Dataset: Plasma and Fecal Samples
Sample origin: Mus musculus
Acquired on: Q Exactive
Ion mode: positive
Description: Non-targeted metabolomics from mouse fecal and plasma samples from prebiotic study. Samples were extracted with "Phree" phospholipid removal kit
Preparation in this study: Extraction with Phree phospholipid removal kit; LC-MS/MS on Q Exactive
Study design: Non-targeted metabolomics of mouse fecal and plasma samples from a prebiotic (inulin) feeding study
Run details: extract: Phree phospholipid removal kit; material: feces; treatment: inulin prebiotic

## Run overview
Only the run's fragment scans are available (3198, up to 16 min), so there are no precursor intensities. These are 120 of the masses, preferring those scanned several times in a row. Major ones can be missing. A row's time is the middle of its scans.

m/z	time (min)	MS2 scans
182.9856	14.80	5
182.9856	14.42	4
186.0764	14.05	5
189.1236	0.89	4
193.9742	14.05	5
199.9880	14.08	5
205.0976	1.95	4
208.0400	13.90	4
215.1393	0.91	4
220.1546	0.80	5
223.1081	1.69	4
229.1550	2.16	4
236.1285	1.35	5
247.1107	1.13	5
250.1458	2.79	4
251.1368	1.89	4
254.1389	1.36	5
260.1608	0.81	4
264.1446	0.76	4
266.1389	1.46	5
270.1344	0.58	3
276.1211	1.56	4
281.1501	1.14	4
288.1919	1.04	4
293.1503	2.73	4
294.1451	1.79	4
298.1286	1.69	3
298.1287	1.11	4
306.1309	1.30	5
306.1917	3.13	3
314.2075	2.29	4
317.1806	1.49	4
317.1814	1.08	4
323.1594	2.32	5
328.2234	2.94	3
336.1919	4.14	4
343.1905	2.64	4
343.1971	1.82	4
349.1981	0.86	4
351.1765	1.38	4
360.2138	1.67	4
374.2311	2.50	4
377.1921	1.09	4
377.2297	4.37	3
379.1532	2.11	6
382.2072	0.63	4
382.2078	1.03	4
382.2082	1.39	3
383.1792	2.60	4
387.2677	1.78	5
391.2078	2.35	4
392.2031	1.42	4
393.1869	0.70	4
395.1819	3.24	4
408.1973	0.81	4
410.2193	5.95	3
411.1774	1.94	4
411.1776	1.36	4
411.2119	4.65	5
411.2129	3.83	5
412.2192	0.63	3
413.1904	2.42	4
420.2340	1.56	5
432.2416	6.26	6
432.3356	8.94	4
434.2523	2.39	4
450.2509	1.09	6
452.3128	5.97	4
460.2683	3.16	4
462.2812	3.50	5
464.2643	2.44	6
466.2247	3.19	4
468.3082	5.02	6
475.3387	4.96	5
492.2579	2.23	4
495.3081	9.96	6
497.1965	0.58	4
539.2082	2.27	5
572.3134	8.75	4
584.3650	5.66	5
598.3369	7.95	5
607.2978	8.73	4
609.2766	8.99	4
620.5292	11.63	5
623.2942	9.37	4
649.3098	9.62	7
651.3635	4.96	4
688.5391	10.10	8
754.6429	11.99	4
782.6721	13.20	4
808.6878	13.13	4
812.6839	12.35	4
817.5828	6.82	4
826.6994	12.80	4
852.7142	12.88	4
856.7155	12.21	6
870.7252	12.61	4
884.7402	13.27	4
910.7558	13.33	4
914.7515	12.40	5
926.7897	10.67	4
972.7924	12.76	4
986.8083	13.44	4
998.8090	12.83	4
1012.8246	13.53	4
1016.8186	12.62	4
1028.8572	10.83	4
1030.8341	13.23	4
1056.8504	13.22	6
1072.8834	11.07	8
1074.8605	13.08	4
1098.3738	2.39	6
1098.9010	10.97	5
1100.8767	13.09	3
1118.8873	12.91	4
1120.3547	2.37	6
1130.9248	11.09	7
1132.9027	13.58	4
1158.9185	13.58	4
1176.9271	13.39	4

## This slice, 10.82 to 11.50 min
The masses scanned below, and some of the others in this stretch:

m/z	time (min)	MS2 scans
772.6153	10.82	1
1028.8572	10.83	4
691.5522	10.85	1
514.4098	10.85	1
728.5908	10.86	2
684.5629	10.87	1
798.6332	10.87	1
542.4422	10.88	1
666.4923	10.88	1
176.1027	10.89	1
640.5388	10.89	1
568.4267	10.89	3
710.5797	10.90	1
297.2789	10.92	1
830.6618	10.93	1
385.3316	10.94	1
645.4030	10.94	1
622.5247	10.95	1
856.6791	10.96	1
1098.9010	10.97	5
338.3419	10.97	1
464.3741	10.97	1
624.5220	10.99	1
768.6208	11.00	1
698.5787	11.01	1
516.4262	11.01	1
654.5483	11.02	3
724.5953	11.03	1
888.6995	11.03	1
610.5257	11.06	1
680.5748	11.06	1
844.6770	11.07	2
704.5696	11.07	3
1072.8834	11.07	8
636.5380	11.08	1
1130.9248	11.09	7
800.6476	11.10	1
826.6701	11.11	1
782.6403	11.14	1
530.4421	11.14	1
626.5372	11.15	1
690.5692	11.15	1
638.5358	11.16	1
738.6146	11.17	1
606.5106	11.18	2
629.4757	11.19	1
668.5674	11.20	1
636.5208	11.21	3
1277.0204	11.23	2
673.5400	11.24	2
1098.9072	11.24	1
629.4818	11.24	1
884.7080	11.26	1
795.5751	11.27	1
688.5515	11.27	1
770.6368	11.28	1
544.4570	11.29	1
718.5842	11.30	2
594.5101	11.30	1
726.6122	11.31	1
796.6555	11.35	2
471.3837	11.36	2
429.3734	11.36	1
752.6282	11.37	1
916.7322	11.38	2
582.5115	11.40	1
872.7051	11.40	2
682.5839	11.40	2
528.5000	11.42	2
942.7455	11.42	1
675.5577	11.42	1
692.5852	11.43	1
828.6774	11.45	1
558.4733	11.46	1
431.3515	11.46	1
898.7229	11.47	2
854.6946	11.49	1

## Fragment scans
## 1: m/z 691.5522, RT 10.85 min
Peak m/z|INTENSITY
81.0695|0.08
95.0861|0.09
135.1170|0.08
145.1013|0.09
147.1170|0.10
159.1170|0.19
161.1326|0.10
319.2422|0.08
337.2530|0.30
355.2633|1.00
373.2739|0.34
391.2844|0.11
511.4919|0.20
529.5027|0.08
Formula candidates: C42H75O7+, score 0.83. Top candidate: [M+H]+ of C42H74O7. Assuming C42H75O7+: assigned ions: 391.2844 C24H39O4+, 373.2739 C24H37O3+, 355.2633 C24H35O2+, 337.2530 C24H33O+, 319.2422 C24H31+, 161.1326 C12H17+, 159.1170 C12H15+, 147.1170 C11H15+, 145.1013 C11H13+, 135.1170 C10H15+, 95.0861 C7H11+, 81.0695 C6H9+.

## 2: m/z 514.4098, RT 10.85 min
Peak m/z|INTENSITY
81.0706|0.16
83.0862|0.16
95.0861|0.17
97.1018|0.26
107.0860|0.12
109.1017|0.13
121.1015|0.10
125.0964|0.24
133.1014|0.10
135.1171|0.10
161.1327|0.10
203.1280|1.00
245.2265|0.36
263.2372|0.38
Ion C29H56NO6+, likely [M+NH4]+ of C29H52O6; structure open. Confidence 0.99. Class: Fatty Acyls.
Annotated peaks: 81.0706 C6H9+; 83.0862 C6H11+; 95.0861 C7H11+; 97.1018 C7H13+; 107.0860 C8H11+; 109.1017 C8H13+; 121.1015 C9H13+; 125.0964 C8H13O+; 133.1014 C10H13+; 135.1171 C10H15+; 161.1327 C12H17+; 203.1280 C10H19O4+; 245.2265 C18H29+; 263.2372 C18H31O+

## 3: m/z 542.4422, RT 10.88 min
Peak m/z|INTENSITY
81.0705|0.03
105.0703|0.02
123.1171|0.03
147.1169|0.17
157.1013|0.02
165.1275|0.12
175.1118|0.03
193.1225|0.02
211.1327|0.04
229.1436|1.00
Best ion formula, uncertain: C31H60NO6+. Confidence 0.66.
Annotated peaks: 147.1169 C11H15+; 165.1275 C11H17O+; 211.1327 C12H19O3+; 229.1436 C12H21O4+

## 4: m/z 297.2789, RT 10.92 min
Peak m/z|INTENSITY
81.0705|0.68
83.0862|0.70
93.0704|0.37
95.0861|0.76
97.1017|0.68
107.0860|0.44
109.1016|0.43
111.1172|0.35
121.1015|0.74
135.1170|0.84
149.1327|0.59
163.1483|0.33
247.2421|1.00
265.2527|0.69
Ion formula C19H37O2+; adduct and structure open. Confidence 1.00. Class: Fatty Acyls.
Annotated peaks: 81.0705 C6H9+; 83.0862 C6H11+; 93.0704 C7H9+; 95.0861 C7H11+; 97.1017 C7H13+; 107.0860 C8H11+; 109.1016 C8H13+ (C11H24O2 lost); 111.1172 C8H15+ (C11H22O2 lost); 121.1015 C9H13+; 135.1170 C10H15+; 149.1327 C11H17+; 163.1483 C12H19+; 247.2421 C18H31+; 265.2527 C18H33O+ (CH4O lost)

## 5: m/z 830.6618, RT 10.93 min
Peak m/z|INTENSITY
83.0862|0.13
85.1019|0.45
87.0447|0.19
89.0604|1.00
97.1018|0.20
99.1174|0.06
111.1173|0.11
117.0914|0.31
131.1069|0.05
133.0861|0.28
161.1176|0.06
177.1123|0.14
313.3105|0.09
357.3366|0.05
Ion C43H92NO13+, likely [M+NH4]+ of C43H88O13; structure open. Confidence 0.93. Class: Organooxygen compounds.
Annotated peaks: 83.0862 C6H11+; 85.1019 C6H13+; 87.0447 C4H7O2+; 89.0604 C4H9O2+; 97.1018 C7H13+; 99.1174 C7H15+; 111.1173 C8H15+; 117.0914 C6H13O2+; 131.1069 C7H15O2+; 133.0861 C6H13O3+; 161.1176 C8H17O3+; 177.1123 C8H17O4+; 313.3105 C20H41O2+; 357.3366 C22H45O3+

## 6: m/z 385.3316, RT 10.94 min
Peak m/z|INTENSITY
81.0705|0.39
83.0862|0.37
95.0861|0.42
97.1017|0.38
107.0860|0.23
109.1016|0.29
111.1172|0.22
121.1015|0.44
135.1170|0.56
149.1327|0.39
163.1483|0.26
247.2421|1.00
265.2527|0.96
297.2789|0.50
Ion formula C23H45O4+; adduct and structure open. Confidence 0.99. Class: Fatty Acyls.
Annotated peaks: 81.0705 C6H9+; 83.0862 C6H11+; 95.0861 C7H11+; 97.1017 C7H13+; 107.0860 C8H11+; 109.1016 C8H13+; 111.1172 C8H15+; 121.1015 C9H13+; 135.1170 C10H15+; 149.1327 C11H17+; 163.1483 C12H19+; 265.2527 C18H33O+ (C5H12O3 lost); 297.2789 C19H37O2+ (C4H8O2 lost)

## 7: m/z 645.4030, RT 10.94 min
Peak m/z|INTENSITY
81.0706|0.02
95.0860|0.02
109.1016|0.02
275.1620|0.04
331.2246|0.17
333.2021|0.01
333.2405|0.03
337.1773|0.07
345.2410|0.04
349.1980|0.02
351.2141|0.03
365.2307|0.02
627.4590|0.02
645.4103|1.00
Low-mass fragments fit 109.1016 C8H13+, 95.0860 C7H11+, 81.0706 C6H9+.

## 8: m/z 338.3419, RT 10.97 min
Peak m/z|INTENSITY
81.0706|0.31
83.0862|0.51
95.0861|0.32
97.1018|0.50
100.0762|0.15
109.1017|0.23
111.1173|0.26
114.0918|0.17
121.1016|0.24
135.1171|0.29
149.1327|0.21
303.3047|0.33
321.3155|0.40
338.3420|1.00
Ion C22H44NO+, likely [M+H]+ of C22H43NO; structure open. Confidence 0.97. Class: Fatty Acyls.
Annotated peaks: 81.0706 C6H9+; 83.0862 C6H11+; 95.0861 C7H11+; 97.1018 C7H13+; 100.0762 C5H10NO+; 109.1017 C8H13+; 111.1173 C8H15+; 114.0918 C6H12NO+; 121.1016 C9H13+; 135.1171 C10H15+; 149.1327 C11H17+; 303.3047 C22H39+ (H2O + NH3 lost); 321.3155 C22H41O+ (NH3 lost); 338.3420 precursor

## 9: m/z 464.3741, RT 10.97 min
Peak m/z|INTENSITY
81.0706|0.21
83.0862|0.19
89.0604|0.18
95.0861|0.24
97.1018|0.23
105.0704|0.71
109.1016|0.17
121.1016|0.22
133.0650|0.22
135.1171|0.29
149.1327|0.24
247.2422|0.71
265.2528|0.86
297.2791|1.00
Ion formula C28H50NO4+; adduct and structure open. Confidence 1.00. Class: Fatty Acyls.
Annotated peaks: 81.0706 C6H9+; 83.0862 C6H11+; 95.0861 C7H11+; 97.1018 C7H13+; 105.0704 C8H9+; 109.1016 C8H13+; 121.1016 C9H13+; 133.0650 C9H9O+; 135.1171 C10H15+; 149.1327 C11H17+; 247.2422 C18H31+; 265.2528 C18H33O+ (C10H17NO3 lost); 297.2791 C19H37O2+ (C9H13NO2 lost)

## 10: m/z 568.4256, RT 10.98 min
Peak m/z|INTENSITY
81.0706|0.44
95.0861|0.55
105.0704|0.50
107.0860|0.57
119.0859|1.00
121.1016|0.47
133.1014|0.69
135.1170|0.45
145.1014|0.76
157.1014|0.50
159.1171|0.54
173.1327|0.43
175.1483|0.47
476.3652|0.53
Low-mass fragments fit 173.1327 C13H17+, 159.1171 C12H15+, 157.1014 C12H13+, 145.1014 C11H13+, 135.1170 C10H15+, 133.1014 C10H13+, 121.1016 C9H13+, 119.0859 C9H11+, 107.0860 C8H11+, 105.0704 C8H9+, 95.0861 C7H11+, 81.0706 C6H9+. Formula candidates: C38H54N3O+, score 0.18.

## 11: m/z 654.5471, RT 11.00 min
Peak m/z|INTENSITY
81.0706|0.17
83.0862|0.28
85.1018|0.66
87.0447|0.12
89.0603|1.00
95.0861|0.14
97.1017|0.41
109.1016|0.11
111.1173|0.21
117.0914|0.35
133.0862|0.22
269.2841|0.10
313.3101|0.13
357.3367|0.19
Low-mass fragments fit 133.0862 C6H13O3+, 117.0914 C6H13O2+, 111.1173 C8H15+, 109.1016 C8H13+, 97.1017 C7H13+, 95.0861 C7H11+, 89.0603 C4H9O2+, 87.0447 C4H7O2+, 85.1018 C6H13+, 83.0862 C6H11+, 81.0706 C6H9+.

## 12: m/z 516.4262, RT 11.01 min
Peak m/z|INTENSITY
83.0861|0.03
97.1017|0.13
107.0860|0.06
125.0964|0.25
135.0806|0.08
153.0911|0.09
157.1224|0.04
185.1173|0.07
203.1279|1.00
Ion C29H58NO6+, likely [M+NH4]+ of C29H54O6; structure open. Confidence 1.00. Class: Fatty Acyls.
Annotated peaks: 97.1017 C7H13+; 107.0860 C8H11+; 125.0964 C8H13O+; 135.0806 C9H11O+; 153.0911 C9H13O2+; 185.1173 C10H17O3+; 203.1279 C10H19O4+

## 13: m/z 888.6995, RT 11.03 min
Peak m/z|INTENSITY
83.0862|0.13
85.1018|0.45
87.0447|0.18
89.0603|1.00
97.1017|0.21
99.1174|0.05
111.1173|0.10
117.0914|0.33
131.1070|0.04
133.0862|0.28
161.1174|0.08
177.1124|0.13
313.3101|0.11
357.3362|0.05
Ion C46H98NO14+, likely [M+NH4]+ of C46H94O14; structure open. Confidence 0.77.
Annotated peaks: 83.0862 C6H11+; 85.1018 C6H13+; 87.0447 C4H7O2+; 89.0603 C4H9O2+; 97.1017 C7H13+; 99.1174 C7H15+; 111.1173 C8H15+; 117.0914 C6H13O2+; 131.1070 C7H15O2+; 133.0862 C6H13O3+; 161.1174 C8H17O3+; 177.1124 C8H17O4+; 313.3101 C20H41O2+; 357.3362 C22H45O3+

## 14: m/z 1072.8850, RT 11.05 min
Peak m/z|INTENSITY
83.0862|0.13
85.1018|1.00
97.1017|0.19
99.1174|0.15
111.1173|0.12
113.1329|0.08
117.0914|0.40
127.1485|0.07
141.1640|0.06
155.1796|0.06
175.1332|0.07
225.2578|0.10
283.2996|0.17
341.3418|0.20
Low-mass fragments fit 155.1796 C11H23+, 141.1640 C10H21+, 127.1485 C9H19+, 117.0914 C6H13O2+, 113.1329 C8H17+, 111.1173 C8H15+, 99.1174 C7H15+, 97.1017 C7H13+, 85.1018 C6H13+, 83.0862 C6H11+.

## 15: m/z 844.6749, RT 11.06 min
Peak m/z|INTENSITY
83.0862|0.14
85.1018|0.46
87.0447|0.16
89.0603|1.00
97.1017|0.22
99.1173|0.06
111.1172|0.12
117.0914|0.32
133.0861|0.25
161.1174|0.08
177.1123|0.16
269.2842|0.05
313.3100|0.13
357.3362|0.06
Ion C44H94NO13+, likely [M+NH4]+ of C44H90O13; structure open. Confidence 0.94. Class: Organooxygen compounds.
Annotated peaks: 83.0862 C6H11+; 85.1018 C6H13+; 87.0447 C4H7O2+; 97.1017 C7H13+; 99.1173 C7H15+; 111.1172 C8H15+; 117.0914 C6H13O2+; 161.1174 C8H17O3+; 269.2842 C18H37O+; 313.3100 C20H41O2+; 357.3362 C22H45O3+
Ranked candidates for C44H90O13 [M+NH4]+: CCCCCCCCCCCCCCOCC(C)OCC(C)OCC(C)OCC(C)OCC(C)OCC(C)OCCOCCOCCOCCOCCOCCO: 0.11; something else: 0.89

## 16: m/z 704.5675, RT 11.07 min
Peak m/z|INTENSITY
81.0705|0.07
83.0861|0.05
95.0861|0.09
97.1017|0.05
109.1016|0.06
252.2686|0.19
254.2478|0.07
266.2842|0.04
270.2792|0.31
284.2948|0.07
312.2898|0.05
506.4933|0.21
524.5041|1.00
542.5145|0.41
Ion C39H78NO9+, likely [M+H]+ of C39H77NO9; structure open. Confidence 0.98. Class: Sphingolipids.
Annotated peaks: 81.0705 C6H9+; 83.0861 C6H11+; 95.0861 C7H11+; 97.1017 C7H13+; 109.1016 C8H13+; 252.2686 C17H34N+; 254.2478 C16H32NO+; 266.2842 C18H36N+; 270.2792 C17H36NO+; 284.2948 C18H38NO+; 312.2898 C19H38NO2+; 506.4933 C33H64NO2+ (C6H14O7 lost); 524.5041 C33H66NO3+ (C6H12O6 lost); 542.5145 C33H68NO4+ (C6H10O5 lost)

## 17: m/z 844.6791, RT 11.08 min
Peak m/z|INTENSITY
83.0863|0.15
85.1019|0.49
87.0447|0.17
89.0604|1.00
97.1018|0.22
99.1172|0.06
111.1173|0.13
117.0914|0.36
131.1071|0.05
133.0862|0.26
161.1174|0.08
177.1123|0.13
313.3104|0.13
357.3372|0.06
Low-mass fragments fit 161.1174 C8H17O3+, 133.0862 C6H13O3+, 117.0914 C6H13O2+, 111.1173 C8H15+, 99.1172 C7H15+, 97.1018 C7H13+, 89.0604 C4H9O2+, 87.0447 C4H7O2+, 85.1019 C6H13+, 83.0863 C6H11+.

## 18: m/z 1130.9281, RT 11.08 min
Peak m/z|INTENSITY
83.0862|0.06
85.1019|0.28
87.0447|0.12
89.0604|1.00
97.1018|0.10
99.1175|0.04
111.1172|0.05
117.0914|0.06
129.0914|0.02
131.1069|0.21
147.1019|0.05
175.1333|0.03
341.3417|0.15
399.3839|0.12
Low-mass fragments fit 147.1019 C7H15O3+, 131.1069 C7H15O2+, 117.0914 C6H13O2+, 97.1018 C7H13+, 89.0604 C4H9O2+, 87.0447 C4H7O2+, 85.1019 C6H13+, 83.0862 C6H11+.

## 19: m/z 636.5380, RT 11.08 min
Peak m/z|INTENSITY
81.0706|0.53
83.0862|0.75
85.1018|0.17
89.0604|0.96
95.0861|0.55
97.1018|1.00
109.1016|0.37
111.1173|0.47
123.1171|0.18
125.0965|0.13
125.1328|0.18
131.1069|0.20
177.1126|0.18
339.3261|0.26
Formula candidates: C39H74NO3S+, score 0.54; C42H70NO3+, score 0.17. Top candidate: [M+H]+ of C39H73NO3S. Assuming C39H74NO3S+: assigned product ions: 339.3261 C22H43O2+, 131.1069 C7H15O2+, 125.1328 C9H17+, 125.0965 C8H13O+, 123.1171 C9H15+, 111.1173 C8H15+, 109.1016 C8H13+, 97.1018 C7H13+, 95.0861 C7H11+, 85.1018 C6H13+, 83.0862 C6H11+, 81.0706 C6H9+.

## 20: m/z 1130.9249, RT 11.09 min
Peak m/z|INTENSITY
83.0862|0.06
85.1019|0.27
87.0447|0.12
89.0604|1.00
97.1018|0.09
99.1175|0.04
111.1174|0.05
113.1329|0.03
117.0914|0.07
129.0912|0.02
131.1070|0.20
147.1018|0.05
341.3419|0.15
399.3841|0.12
Low-mass fragments fit 147.1018 C7H15O3+, 131.1070 C7H15O2+, 117.0914 C6H13O2+, 97.1018 C7H13+, 89.0604 C4H9O2+, 87.0447 C4H7O2+, 85.1019 C6H13+, 83.0862 C6H11+.

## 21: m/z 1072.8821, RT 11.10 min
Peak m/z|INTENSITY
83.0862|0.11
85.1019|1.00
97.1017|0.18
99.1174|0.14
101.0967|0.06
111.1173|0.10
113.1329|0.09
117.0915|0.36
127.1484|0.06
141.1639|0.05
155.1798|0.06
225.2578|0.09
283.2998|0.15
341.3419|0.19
Low-mass fragments fit 155.1798 C11H23+, 141.1639 C10H21+, 127.1484 C9H19+, 117.0915 C6H13O2+, 113.1329 C8H17+, 111.1173 C8H15+, 101.0967 C6H13O+, 99.1174 C7H15+, 97.1017 C7H13+, 85.1019 C6H13+, 83.0862 C6H11+.

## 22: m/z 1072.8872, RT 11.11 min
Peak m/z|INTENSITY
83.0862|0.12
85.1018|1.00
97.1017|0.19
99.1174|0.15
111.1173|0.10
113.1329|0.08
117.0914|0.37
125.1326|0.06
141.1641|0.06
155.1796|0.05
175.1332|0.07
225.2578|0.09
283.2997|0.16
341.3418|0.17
Low-mass fragments fit 155.1796 C11H23+, 141.1641 C10H21+, 125.1326 C9H17+, 117.0914 C6H13O2+, 113.1329 C8H17+, 111.1173 C8H15+, 99.1174 C7H15+, 97.1017 C7H13+, 85.1018 C6H13+, 83.0862 C6H11+.

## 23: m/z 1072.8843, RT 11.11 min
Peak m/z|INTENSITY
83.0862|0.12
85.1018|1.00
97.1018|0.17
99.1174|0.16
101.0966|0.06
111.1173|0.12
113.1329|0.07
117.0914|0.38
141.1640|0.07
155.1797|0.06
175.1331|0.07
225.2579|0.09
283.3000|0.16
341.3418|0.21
Low-mass fragments fit 155.1797 C11H23+, 141.1640 C10H21+, 117.0914 C6H13O2+, 113.1329 C8H17+, 111.1173 C8H15+, 101.0966 C6H13O+, 99.1174 C7H15+, 97.1018 C7H13+, 85.1018 C6H13+, 83.0862 C6H11+.

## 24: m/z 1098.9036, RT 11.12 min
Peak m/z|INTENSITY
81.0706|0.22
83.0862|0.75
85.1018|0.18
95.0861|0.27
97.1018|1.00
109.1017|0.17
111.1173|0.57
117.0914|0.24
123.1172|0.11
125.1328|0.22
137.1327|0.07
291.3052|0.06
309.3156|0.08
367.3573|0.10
Low-mass fragments fit 137.1327 C10H17+, 125.1328 C9H17+, 123.1172 C9H15+, 117.0914 C6H13O2+, 111.1173 C8H15+, 109.1017 C8H13+, 97.1018 C7H13+, 95.0861 C7H11+, 85.1018 C6H13+, 83.0862 C6H11+, 81.0706 C6H9+.

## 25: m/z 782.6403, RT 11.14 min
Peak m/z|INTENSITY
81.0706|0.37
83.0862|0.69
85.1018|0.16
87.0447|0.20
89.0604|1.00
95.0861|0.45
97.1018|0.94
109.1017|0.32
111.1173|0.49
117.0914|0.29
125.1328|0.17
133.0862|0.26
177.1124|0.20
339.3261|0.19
Low-mass fragments fit 133.0862 C6H13O3+, 125.1328 C9H17+, 117.0914 C6H13O2+, 111.1173 C8H15+, 109.1017 C8H13+, 97.1018 C7H13+, 95.0861 C7H11+, 89.0604 C4H9O2+, 87.0447 C4H7O2+, 85.1018 C6H13+, 83.0862 C6H11+, 81.0706 C6H9+.

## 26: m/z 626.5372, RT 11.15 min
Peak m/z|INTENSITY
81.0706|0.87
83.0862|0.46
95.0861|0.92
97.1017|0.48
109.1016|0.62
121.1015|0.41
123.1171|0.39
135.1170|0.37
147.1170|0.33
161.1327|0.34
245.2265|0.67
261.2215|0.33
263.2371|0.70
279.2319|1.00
Ion C37H72NO6+, likely [M+NH4]+ of C37H68O6; structure open. Confidence 0.82.
Annotated peaks: 81.0706 C6H9+; 83.0862 C6H11+; 95.0861 C7H11+; 97.1017 C7H13+; 109.1016 C8H13+; 121.1015 C9H13+; 123.1171 C9H15+; 135.1170 C10H15+; 147.1170 C11H15+; 161.1327 C12H17+; 245.2265 C18H29+; 261.2215 C18H29O+; 263.2371 C18H31O+; 279.2319 C18H31O2+

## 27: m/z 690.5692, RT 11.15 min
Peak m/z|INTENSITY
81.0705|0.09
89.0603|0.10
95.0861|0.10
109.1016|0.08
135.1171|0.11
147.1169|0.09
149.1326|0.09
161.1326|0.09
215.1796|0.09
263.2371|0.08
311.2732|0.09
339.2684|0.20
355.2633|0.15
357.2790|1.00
[M+NH4]+ of C42H72O6; a weak lead is CCCCCCCCC=CCCCCCCCC(=O)OC1CCC2(C)C(C1)CC(O)C1C2CC(O)C2(C)C(C(C)CCC(=O)O)CCC12 or something close to it. Confidence 0.69.
Annotated peaks: 81.0705 C6H9+; 95.0861 C7H11+; 109.1016 C8H13+; 135.1171 C10H15+; 147.1169 C11H15+; 149.1326 C11H17+; 161.1326 C12H17+; 215.1796 C16H23+; 263.2371 C18H31O+; 311.2732 C23H35+; 339.2684 C24H35O+; 355.2633 C24H35O2+; 357.2790 C24H37O2+
Ranked candidates for C42H72O6 [M+NH4]+: CCCCCCCCC=CCCCCCCCC(=O)OC1CCC2(C)C(C1)CC(O)C1C2CC(O)C2(C)C(C(C)CCC(=O)O)CCC12: 0.07; CCCCCCC(O)CC=CCCCCCCCC(=O)OC1CCC2(C)C(CCC3C2CC(O)C2(C)C(C(C)CCC(=O)O)CCC32)C1 (in silico): 0.05; something else: 0.88

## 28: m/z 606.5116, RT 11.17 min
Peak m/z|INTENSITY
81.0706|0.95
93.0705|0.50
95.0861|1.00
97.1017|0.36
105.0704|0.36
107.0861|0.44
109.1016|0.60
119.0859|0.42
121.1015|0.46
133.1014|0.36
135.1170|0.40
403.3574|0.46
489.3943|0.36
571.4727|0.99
Ion C37H68NO5+, likely [M+NH4]+ of C37H64O5; structure open. Confidence 0.71.
Annotated peaks: 81.0706 C6H9+; 93.0705 C7H9+; 95.0861 C7H11+; 97.1017 C7H13+; 105.0704 C8H9+; 107.0861 C8H11+; 109.1016 C8H13+; 119.0859 C9H11+; 121.1015 C9H13+; 133.1014 C10H13+; 135.1170 C10H15+; 403.3574 C27H47O2+; 489.3943 C31H53O4+ (C6H15NO lost); 571.4727 C37H63O4+ (H2O + NH3 lost)

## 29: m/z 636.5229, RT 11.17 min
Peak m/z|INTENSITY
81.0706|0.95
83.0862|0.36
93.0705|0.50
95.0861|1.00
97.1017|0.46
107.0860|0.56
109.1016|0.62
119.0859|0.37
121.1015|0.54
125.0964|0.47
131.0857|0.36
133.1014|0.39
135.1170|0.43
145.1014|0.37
Low-mass fragments fit 145.1014 C11H13+, 135.1170 C10H15+, 133.1014 C10H13+, 131.0857 C10H11+, 125.0964 C8H13O+, 121.1015 C9H13+, 119.0859 C9H11+, 109.1016 C8H13+, 107.0860 C8H11+, 97.1017 C7H13+, 95.0861 C7H11+, 93.0705 C7H9+, 83.0862 C6H11+, 81.0706 C6H9+. Formula candidates: C38H70NO6+, score 0.33.

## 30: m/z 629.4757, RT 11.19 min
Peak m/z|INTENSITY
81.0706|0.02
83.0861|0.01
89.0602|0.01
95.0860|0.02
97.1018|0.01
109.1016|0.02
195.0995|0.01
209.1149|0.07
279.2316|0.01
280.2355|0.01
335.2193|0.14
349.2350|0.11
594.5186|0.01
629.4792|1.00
Best ion formula, uncertain: C37H66NaO6+.
Annotated peaks: 81.0706 C6H9+; 83.0861 C6H11+; 95.0860 C7H11+; 97.1018 C7H13+; 109.1016 C8H13+; 195.0995 C9H16NaO3+; 209.1149 C10H18NaO3+; 279.2316 C18H31O2+; 335.2193 C18H32NaO4+; 349.2350 C19H34NaO4+; 629.4792 precursor

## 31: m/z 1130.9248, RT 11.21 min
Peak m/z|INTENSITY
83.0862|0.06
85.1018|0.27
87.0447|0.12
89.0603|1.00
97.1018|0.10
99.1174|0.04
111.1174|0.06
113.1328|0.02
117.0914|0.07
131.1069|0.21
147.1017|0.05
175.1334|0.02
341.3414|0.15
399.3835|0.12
Low-mass fragments fit 147.1017 C7H15O3+, 131.1069 C7H15O2+, 117.0914 C6H13O2+, 111.1174 C8H15+, 97.1018 C7H13+, 89.0603 C4H9O2+, 87.0447 C4H7O2+, 85.1018 C6H13+, 83.0862 C6H11+.

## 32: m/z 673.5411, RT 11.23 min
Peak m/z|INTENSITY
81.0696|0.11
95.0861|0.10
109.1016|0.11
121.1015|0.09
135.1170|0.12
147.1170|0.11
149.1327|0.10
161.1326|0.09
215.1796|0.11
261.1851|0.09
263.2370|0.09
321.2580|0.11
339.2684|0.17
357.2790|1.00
Best ion formula, uncertain: C42H73O6+. This ion alone may not settle the call. Confidence 0.68.
Annotated peaks: 81.0696 C6H9+; 95.0861 C7H11+; 109.1016 C8H13+; 121.1015 C9H13+; 135.1170 C10H15+; 147.1170 C11H15+; 149.1327 C11H17+; 161.1326 C12H17+; 215.1796 C16H23+; 261.1851 C17H25O2+; 263.2370 C18H31O+; 321.2580 C24H33+; 339.2684 C24H35O+; 357.2790 C24H37O2+

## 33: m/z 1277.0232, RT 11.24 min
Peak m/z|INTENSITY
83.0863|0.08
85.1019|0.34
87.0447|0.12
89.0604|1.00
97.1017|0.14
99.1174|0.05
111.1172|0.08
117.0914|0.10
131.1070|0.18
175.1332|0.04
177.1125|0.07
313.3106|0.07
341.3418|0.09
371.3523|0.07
Low-mass fragments fit 131.1070 C7H15O2+, 117.0914 C6H13O2+, 111.1172 C8H15+, 97.1017 C7H13+, 89.0604 C4H9O2+, 87.0447 C4H7O2+, 85.1019 C6H13+, 83.0863 C6H11+.

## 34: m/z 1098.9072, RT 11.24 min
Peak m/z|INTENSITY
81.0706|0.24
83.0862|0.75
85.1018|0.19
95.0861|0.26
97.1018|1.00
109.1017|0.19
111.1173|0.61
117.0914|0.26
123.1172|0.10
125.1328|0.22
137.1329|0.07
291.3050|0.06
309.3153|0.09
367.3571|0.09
Low-mass fragments fit 137.1329 C10H17+, 125.1328 C9H17+, 123.1172 C9H15+, 117.0914 C6H13O2+, 111.1173 C8H15+, 109.1017 C8H13+, 97.1018 C7H13+, 95.0861 C7H11+, 85.1018 C6H13+, 83.0862 C6H11+, 81.0706 C6H9+.

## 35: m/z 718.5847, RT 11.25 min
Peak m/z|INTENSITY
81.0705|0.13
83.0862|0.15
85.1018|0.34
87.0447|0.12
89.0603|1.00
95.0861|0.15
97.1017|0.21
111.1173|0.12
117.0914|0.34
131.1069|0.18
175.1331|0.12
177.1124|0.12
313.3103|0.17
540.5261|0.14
Best ion formula, uncertain: C40H80NO9+. Confidence 0.89. Class: Sphingolipids. A better scan would help confirm this.
Annotated peaks: 81.0705 C6H9+; 83.0862 C6H11+; 85.1018 C6H13+; 87.0447 C4H7O2+; 95.0861 C7H11+; 97.1017 C7H13+; 111.1173 C8H15+; 117.0914 C6H13O2+; 131.1069 C7H15O2+; 175.1331 C9H19O3+; 313.3103 C20H41O2+; 540.5261 C38H68O+•

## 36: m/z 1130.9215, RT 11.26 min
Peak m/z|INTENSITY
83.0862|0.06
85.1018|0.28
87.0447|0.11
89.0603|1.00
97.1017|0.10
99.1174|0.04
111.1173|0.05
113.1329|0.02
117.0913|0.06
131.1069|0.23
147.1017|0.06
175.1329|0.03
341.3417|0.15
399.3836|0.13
Low-mass fragments fit 147.1017 C7H15O3+, 131.1069 C7H15O2+, 117.0913 C6H13O2+, 111.1173 C8H15+, 97.1017 C7H13+, 89.0603 C4H9O2+, 87.0447 C4H7O2+, 85.1018 C6H13+, 83.0862 C6H11+.

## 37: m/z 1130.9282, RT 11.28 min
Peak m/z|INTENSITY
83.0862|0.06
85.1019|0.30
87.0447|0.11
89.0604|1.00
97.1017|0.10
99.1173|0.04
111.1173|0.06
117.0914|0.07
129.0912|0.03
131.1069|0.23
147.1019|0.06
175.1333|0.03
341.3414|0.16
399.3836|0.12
Low-mass fragments fit 147.1019 C7H15O3+, 131.1069 C7H15O2+, 117.0914 C6H13O2+, 111.1173 C8H15+, 97.1017 C7H13+, 89.0604 C4H9O2+, 87.0447 C4H7O2+, 85.1019 C6H13+, 83.0862 C6H11+.

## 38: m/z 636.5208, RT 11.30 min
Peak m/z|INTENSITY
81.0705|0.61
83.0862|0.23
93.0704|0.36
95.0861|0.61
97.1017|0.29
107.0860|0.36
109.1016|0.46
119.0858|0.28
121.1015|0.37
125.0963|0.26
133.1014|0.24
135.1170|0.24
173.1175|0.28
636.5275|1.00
Formula candidates: C38H70NO6+, score 0.88. Assuming C38H70NO6+: assigned product ions: 173.1175 C9H17O3+, 135.1170 C10H15+, 133.1014 C10H13+, 125.0963 C8H13O+, 121.1015 C9H13+, 119.0858 C9H11+, 109.1016 C8H13+, 107.0860 C8H11+, 97.1017 C7H13+, 95.0861 C7H11+, 93.0704 C7H9+, 83.0862 C6H11+, 81.0705 C6H9+.

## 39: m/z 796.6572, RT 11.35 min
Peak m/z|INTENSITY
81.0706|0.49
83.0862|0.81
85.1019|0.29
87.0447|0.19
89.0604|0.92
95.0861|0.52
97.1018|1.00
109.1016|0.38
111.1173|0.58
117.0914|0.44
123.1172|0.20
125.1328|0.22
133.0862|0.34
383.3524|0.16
Low-mass fragments fit 133.0862 C6H13O3+, 125.1328 C9H17+, 123.1172 C9H15+, 117.0914 C6H13O2+, 111.1173 C8H15+, 109.1016 C8H13+, 97.1018 C7H13+, 95.0861 C7H11+, 89.0604 C4H9O2+, 87.0447 C4H7O2+, 85.1019 C6H13+, 83.0862 C6H11+, 81.0706 C6H9+.

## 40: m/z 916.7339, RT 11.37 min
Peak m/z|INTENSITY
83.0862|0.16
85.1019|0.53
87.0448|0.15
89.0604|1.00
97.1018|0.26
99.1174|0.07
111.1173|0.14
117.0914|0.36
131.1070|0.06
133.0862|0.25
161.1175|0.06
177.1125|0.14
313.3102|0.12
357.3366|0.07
Low-mass fragments fit 161.1175 C8H17O3+, 133.0862 C6H13O3+, 131.1070 C7H15O2+, 117.0914 C6H13O2+, 111.1173 C8H15+, 99.1174 C7H15+, 97.1018 C7H13+, 89.0604 C4H9O2+, 87.0448 C4H7O2+, 85.1019 C6H13+, 83.0862 C6H11+.

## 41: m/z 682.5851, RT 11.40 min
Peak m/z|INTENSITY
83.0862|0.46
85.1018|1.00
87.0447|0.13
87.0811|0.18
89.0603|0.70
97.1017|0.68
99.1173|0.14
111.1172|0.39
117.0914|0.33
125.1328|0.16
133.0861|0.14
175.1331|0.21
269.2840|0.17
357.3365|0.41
Best ion formula, uncertain: C37H80NO9+. Confidence 0.56.
Annotated peaks: 83.0862 C6H11+; 85.1018 C6H13+; 87.0447 C4H7O2+; 87.0811 C5H11O+; 97.1017 C7H13+; 99.1173 C7H15+; 111.1172 C8H15+; 117.0914 C6H13O2+; 125.1328 C9H17+; 175.1331 C9H19O3+; 269.2840 C18H37O+; 357.3365 C22H45O3+

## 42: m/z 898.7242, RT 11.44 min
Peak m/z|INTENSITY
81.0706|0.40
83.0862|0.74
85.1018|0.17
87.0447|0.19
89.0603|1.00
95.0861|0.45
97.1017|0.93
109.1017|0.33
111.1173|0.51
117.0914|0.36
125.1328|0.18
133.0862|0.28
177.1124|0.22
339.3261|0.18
Low-mass fragments fit 133.0862 C6H13O3+, 125.1328 C9H17+, 117.0914 C6H13O2+, 111.1173 C8H15+, 109.1017 C8H13+, 97.1017 C7H13+, 95.0861 C7H11+, 89.0603 C4H9O2+, 87.0447 C4H7O2+, 85.1018 C6H13+, 83.0862 C6H11+, 81.0706 C6H9+. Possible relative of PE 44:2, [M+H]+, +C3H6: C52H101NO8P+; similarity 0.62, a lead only.

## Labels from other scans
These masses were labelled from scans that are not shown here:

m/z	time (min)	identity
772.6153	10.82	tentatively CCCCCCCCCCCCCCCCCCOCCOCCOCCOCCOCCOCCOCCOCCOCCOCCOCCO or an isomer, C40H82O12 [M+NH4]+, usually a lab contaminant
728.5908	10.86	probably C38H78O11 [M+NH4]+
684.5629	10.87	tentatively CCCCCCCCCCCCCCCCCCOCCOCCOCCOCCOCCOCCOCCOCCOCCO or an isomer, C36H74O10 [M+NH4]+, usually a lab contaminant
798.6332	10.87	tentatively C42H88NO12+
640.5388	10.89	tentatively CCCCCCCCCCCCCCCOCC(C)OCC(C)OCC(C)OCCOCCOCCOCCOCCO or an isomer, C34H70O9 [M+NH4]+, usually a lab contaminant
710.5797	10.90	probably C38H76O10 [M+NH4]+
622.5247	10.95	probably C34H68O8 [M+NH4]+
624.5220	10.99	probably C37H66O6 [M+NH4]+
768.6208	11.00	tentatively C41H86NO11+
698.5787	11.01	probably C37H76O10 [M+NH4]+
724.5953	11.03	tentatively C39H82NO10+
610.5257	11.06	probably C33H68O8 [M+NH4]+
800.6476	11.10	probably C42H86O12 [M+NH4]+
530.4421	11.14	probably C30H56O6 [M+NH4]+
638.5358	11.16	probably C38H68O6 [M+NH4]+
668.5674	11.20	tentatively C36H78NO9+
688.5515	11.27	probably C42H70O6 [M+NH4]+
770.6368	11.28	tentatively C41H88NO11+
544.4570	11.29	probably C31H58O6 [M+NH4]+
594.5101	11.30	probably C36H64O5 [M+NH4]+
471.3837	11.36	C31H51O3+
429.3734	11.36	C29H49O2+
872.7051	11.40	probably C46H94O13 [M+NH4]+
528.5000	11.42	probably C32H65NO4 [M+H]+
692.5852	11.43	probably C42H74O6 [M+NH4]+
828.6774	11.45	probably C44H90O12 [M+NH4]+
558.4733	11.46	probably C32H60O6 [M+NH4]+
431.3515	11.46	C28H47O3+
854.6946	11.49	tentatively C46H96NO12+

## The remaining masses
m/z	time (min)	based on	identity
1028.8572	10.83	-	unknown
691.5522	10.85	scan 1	unknown
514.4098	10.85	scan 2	probably C29H52O6 [M+NH4]+
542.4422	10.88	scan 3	tentatively C31H60NO6+
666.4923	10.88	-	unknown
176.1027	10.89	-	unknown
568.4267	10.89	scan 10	unknown
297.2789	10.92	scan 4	C19H37O2+
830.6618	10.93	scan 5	probably C43H88O13 [M+NH4]+
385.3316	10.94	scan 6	C23H45O4+
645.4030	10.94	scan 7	unknown
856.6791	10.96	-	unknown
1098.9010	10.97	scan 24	unknown
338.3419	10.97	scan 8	probably C22H43NO [M+H]+
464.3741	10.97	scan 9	C28H50NO4+
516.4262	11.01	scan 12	probably C29H54O6 [M+NH4]+
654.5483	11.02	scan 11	unknown
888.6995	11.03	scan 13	probably C46H94O14 [M+NH4]+
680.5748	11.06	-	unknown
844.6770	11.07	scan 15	probably C44H90O13 [M+NH4]+
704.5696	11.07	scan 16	probably C39H77NO9 [M+H]+
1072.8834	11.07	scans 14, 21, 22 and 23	unknown
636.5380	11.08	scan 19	unknown
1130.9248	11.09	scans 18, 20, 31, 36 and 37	unknown
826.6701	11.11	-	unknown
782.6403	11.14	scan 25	unknown
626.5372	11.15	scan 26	probably C37H68O6 [M+NH4]+
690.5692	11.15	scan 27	tentatively CCCCCCCCC=CCCCCCCCC(=O)OC1CCC2(C)C(C1)CC(O)C1C2CC(O)C2(C)C(C(C)CCC(=O)O)CCC12 or an isomer, C42H72O6 [M+NH4]+
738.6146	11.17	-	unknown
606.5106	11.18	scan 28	probably C37H64O5 [M+NH4]+
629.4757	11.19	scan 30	tentatively C37H66NaO6+
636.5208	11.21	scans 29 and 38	unknown
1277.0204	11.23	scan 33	unknown
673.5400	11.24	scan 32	tentatively C42H73O6+
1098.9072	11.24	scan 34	unknown
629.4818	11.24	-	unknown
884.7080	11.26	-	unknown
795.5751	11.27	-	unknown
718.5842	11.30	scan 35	tentatively C40H80NO9+
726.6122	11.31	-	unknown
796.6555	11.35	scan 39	unknown
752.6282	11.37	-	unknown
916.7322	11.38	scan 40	unknown
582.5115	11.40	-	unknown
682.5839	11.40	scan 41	tentatively C37H80NO9+
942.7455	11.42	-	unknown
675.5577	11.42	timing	probably [M+H]+ of the molecule that gives 692.5852 (C42H74O6)
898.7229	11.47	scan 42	unknown

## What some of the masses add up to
- At 11.43 min, 2 masses probably come from one molecule, C42H74O6: 692.5852 [M+NH4]+ and 675.5577 [M+H]+.